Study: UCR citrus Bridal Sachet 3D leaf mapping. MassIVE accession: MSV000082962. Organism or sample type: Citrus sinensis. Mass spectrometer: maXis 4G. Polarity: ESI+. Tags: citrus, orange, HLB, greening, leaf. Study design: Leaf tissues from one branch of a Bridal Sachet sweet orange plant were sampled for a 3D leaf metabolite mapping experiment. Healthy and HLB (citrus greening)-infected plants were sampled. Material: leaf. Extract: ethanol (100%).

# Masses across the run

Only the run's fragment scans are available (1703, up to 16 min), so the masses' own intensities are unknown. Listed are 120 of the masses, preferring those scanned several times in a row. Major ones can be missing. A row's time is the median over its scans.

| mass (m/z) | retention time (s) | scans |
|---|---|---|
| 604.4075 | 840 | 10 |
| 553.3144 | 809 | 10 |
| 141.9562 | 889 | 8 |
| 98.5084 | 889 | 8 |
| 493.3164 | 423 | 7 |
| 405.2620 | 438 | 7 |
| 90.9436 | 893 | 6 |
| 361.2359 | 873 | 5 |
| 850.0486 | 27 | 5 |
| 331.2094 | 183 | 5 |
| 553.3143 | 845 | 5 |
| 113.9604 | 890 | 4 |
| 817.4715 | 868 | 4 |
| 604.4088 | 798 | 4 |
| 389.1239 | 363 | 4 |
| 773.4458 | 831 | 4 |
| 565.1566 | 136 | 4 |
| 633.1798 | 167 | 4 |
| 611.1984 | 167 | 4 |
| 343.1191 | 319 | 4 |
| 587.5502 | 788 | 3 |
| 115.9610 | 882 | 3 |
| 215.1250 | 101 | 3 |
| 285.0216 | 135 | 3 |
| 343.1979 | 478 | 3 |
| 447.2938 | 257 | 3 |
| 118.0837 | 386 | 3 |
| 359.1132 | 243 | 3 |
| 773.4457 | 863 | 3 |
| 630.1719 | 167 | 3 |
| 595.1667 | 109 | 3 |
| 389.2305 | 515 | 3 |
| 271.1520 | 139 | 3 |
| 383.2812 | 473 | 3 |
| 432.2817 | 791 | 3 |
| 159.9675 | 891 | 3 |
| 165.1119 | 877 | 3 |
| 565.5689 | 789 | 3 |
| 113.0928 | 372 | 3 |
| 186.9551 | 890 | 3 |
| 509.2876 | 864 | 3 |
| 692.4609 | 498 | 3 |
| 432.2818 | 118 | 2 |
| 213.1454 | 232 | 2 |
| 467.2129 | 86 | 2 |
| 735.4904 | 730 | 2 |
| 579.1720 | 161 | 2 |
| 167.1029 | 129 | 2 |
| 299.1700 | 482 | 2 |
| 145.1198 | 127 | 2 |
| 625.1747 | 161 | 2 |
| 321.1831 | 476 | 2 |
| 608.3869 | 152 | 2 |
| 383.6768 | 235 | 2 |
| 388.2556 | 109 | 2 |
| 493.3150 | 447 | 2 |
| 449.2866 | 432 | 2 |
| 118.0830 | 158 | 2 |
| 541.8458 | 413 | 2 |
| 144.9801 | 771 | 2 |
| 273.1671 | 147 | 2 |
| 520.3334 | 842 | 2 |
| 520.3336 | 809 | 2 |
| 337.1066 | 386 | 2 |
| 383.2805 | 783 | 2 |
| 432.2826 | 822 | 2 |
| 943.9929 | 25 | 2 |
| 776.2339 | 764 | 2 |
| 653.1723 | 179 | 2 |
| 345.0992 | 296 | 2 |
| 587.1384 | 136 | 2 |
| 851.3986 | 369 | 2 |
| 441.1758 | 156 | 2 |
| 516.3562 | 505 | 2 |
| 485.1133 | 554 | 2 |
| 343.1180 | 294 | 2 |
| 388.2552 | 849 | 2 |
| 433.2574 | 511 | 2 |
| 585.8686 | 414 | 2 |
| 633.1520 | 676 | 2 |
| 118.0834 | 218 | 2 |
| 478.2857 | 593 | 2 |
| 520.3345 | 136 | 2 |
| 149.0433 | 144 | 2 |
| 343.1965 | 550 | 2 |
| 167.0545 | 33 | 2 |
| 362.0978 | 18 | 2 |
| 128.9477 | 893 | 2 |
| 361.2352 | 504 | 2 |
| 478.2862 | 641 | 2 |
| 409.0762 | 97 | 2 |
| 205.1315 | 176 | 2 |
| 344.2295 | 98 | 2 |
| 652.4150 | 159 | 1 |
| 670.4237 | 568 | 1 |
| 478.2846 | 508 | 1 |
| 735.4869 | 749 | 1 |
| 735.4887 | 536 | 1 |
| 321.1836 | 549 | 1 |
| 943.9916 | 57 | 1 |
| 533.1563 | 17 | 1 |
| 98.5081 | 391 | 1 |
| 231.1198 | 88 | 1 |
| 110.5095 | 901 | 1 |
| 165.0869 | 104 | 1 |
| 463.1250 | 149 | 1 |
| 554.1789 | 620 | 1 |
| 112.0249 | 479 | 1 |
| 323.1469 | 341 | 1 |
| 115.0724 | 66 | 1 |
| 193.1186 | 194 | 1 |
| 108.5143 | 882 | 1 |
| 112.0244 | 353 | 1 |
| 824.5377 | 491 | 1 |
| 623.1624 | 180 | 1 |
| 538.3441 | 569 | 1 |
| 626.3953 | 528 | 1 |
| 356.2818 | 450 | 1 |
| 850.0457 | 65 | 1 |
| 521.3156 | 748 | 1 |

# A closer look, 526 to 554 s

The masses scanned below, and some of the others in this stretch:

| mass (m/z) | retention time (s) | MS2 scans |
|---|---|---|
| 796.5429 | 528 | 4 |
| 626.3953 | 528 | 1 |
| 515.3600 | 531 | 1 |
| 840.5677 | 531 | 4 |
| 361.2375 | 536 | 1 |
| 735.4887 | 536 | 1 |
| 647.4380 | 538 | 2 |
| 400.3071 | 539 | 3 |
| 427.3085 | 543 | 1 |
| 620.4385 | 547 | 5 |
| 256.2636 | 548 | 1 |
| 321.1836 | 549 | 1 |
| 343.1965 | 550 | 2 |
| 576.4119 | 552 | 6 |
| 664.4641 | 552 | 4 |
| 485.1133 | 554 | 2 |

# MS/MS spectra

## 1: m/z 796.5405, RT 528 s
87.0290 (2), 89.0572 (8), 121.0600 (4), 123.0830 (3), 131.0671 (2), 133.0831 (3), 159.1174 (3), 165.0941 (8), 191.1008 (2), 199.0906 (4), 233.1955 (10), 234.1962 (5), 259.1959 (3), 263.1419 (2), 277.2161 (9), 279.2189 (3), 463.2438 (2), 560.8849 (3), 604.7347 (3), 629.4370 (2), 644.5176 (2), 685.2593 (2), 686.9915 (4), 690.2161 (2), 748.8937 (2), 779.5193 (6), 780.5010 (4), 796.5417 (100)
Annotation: Ion formula probably C40H78NO14+. This scan alone may not settle the call.

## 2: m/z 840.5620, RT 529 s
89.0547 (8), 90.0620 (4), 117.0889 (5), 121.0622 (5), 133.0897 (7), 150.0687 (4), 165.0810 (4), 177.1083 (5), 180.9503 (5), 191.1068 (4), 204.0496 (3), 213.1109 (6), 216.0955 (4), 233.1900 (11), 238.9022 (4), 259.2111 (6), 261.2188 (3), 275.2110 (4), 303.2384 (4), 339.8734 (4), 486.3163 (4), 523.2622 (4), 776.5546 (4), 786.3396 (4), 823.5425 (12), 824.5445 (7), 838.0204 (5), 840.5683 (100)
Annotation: Ion formula probably C42H82NO15+. The call may need more than this one scan.

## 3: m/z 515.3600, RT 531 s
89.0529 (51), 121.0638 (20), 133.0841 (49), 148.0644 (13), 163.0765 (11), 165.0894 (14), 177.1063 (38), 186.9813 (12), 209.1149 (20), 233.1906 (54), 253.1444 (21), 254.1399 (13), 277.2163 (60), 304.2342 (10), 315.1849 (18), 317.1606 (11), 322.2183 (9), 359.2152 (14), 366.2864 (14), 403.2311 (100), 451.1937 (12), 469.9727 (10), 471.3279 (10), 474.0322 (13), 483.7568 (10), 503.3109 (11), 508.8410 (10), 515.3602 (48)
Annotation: Ion C28H51O8+, likely [M+H]+ of C28H50O8; structure open. This scan alone may not settle the call.
Structure candidates for C28H50O8 [M+H]+, most likely first: CC(C)(C)CC(C)(C)c1ccc(OCCOCCOCCOCCOCCOCCOCCO)cc1 23%; CCCCCCCCc1ccc(OCCOCCOCCOCCOCCOCCOCCO)cc1 5%; CC(C)CCCCCOCCOCCOCCOCCOCCOCCOCCOc1ccccc1 4%; CCCCCC(C)(C)c1ccc(OCCOCCOCCOCCOCCOCCOCCO)cc1 4%; CCCCCCCCc1ccccc1OOCCOCCOCCOCCOCCOCCOCC 3%; not listed 61%
Peak formulas, by exact mass: m/z 165.0894 C10H13O2+; m/z 209.1149 C12H17O3+; m/z 253.1444 C14H21O4+; m/z 277.2163 C18H29O2+; m/z 317.1606 C15H25O7+; m/z 403.2311 C20H35O8+; m/z 471.3279 C26H47O7+ loss of C2H4O; m/z 515.3602 C28H51O8+ (precursor)

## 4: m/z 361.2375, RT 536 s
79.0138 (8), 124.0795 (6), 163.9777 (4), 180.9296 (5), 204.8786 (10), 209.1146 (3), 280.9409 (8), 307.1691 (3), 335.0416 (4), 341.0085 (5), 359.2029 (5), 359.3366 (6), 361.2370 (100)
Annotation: Ion formula probably C22H33O4+. This scan alone may not settle the call.

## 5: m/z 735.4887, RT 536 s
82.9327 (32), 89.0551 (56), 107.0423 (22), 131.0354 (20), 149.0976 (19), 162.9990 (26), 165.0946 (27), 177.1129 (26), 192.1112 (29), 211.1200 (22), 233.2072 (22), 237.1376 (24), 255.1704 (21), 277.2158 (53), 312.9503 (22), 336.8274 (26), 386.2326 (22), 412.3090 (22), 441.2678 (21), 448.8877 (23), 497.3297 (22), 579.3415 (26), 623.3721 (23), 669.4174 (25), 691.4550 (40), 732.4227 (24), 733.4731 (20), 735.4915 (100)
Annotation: Ion formula probably C38H71O13+. Another ion of the same compound would help confirm this. Much of the strong signal is not assigned to this ion.

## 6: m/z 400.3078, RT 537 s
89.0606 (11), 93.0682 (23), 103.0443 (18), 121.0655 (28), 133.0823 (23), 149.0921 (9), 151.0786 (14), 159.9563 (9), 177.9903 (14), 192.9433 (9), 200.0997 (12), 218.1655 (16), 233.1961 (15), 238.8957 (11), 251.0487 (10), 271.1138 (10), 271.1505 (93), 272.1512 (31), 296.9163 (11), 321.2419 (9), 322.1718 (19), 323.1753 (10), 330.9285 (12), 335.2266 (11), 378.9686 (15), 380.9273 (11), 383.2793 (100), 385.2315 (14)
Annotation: Ion formula C22H42NO5+; adduct and structure open. This scan alone may not settle the call.
Peak formulas, by exact mass: m/z 93.0682 C7H9+; m/z 271.1505 C14H23O5+; m/z 321.2419 C20H33O3+; m/z 383.2793 C22H39O5+ loss of NH3

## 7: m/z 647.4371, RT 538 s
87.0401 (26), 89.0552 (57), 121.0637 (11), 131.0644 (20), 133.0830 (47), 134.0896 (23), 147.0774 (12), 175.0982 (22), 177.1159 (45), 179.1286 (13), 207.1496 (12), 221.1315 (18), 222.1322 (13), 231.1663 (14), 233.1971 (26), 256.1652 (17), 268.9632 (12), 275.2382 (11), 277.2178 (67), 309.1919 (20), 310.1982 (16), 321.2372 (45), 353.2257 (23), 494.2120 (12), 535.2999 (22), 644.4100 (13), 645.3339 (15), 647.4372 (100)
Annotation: Ion formula probably C34H63O11+. This scan alone may not settle the call. Much of the strong signal is not assigned to this ion.

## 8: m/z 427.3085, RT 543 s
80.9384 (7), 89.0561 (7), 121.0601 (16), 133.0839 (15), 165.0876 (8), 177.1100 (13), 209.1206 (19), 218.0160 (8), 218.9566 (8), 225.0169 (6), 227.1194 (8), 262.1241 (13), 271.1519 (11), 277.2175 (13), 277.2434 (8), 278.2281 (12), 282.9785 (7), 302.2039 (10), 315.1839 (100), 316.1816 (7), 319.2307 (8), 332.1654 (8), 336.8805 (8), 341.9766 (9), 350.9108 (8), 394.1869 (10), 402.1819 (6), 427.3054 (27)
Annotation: Ion formula probably C24H43O6+. Another ion of the same compound would help confirm this. Much of the strong signal is not assigned to this ion.

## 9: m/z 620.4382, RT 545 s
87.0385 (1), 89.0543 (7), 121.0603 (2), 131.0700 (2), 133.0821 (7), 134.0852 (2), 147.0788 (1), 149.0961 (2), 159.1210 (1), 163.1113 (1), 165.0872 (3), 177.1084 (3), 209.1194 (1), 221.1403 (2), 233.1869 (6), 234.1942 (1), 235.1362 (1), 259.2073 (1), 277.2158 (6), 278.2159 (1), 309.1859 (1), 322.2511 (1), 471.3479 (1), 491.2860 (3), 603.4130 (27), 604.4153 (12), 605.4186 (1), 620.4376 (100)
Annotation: Tentatively Igepal CA, CC(C)(C)CC(C)(C)c1ccc(OCCOCCOCCOCCOCCOCCOCCOCCOCCO)cc1 (C32H58O10, [M+NH4]+). Likely class: Benzene and substituted derivatives.
Structure candidates for C32H58O10 [M+NH4]+, most likely first: Igepal CA, CC(C)(C)CC(C)(C)c1ccc(OCCOCCOCCOCCOCCOCCOCCOCCOCCO)cc1 58%; CCCCCCCCc1ccc(OCCOCCOCCOCCOCCOCCOCCOCCOCCO)cc1 13%; not listed 29%
Peak formulas, by exact mass: m/z 131.0700 C6H11O3+; m/z 147.0788 C10H11O+; m/z 149.0961 C10H13O+; m/z 277.2158 C18H29O2+; m/z 322.2511 C23H32N+; m/z 491.2860 C24H43O10+; m/z 603.4130 C32H59O10+ loss of NH3; m/z 620.4376 C32H62NO10+ (precursor)

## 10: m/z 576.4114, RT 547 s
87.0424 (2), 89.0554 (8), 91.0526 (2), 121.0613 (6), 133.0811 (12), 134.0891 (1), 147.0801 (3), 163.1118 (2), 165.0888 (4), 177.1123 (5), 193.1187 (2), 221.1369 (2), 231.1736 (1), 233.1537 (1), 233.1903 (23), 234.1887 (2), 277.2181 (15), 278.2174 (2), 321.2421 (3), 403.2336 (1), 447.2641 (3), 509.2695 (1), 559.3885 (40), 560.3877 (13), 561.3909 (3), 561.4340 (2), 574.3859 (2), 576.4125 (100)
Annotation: Ion formula C30H58NO9+; adduct and structure open. This scan alone may not settle the call.

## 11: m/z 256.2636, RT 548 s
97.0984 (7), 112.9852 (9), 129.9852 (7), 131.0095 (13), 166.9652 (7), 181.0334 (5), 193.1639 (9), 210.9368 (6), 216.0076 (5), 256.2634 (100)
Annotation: Ion formula probably C16H34NO+. This scan alone may not settle the call.

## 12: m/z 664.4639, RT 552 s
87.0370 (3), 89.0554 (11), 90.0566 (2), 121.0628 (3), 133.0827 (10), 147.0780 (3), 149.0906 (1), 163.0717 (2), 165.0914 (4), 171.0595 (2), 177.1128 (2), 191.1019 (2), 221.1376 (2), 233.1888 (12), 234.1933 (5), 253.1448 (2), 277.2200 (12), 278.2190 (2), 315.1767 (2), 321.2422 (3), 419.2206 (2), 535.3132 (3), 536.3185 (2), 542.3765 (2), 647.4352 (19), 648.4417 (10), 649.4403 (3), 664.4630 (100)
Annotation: Tentatively Oxtoxynol-10, CC(C)(C)CC(C)(C)c1ccc(OCCOCCOCCOCCOCCOCCOCCOCCOCCOCCO)cc1 (C34H62O11, [M+NH4]+). Likely class: Benzene and substituted derivatives.
Structure candidates for C34H62O11 [M+NH4]+, most likely first: Oxtoxynol-10, CC(C)(C)CC(C)(C)c1ccc(OCCOCCOCCOCCOCCOCCOCCOCCOCCOCCO)cc1 57%; CCCCCCCCc1ccc(OCCOCCOCCOCCOCCOCCOCCOCCOCCOCCO)cc1 10%; CCCCCC(C)(C)c1ccc(OCCOCCOCCOCCOCCOCCOCCOCCOCCOCCO)cc1 4%; not listed 29%
Peak formulas, by exact mass: m/z 165.0914 C10H13O2+; m/z 221.1376 C10H21O5+; m/z 315.1767 C16H27O6+; m/z 321.2422 C20H33O3+; m/z 535.3132 C26H47O11+; m/z 647.4352 C34H63O11+ loss of NH3; m/z 664.4630 C34H66NO11+ (precursor)

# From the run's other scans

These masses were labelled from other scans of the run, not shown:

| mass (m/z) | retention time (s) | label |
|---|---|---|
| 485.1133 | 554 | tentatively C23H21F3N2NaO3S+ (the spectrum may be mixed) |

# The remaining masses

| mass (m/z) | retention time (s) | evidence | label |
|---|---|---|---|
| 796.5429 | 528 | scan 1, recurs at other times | tentatively C40H78NO14+ (perhaps background, or a peak's tail) |
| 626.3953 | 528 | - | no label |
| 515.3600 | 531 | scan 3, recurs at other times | probably C28H50O8 [M+H]+ (perhaps background, or a peak's tail) |
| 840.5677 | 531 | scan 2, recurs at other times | tentatively C42H82NO15+ (perhaps background, or a peak's tail) |
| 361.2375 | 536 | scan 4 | tentatively C22H33O4+ |
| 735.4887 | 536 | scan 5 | tentatively C38H71O13+ (the spectrum may be mixed) |
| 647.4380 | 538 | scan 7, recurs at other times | tentatively C34H63O11+ (the spectrum may be mixed) (perhaps background, or a peak's tail) |
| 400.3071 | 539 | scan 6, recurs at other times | probably C22H42NO5+ (perhaps background, or a peak's tail) |
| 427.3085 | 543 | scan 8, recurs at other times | tentatively C24H43O6+ (the spectrum may be mixed) (perhaps background, or a peak's tail) |
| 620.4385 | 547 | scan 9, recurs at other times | tentatively Igepal CA, C32H58O10 [M+NH4]+, usually a lab contaminant (perhaps background, or a peak's tail) |
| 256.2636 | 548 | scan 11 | tentatively C16H34NO+ |
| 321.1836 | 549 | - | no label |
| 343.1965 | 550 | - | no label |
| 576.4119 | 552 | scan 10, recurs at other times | probably C30H58NO9+ (perhaps background, or a peak's tail) |
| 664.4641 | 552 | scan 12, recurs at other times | tentatively Oxtoxynol-10, C34H62O11 [M+NH4]+, usually a lab contaminant (perhaps background, or a peak's tail) |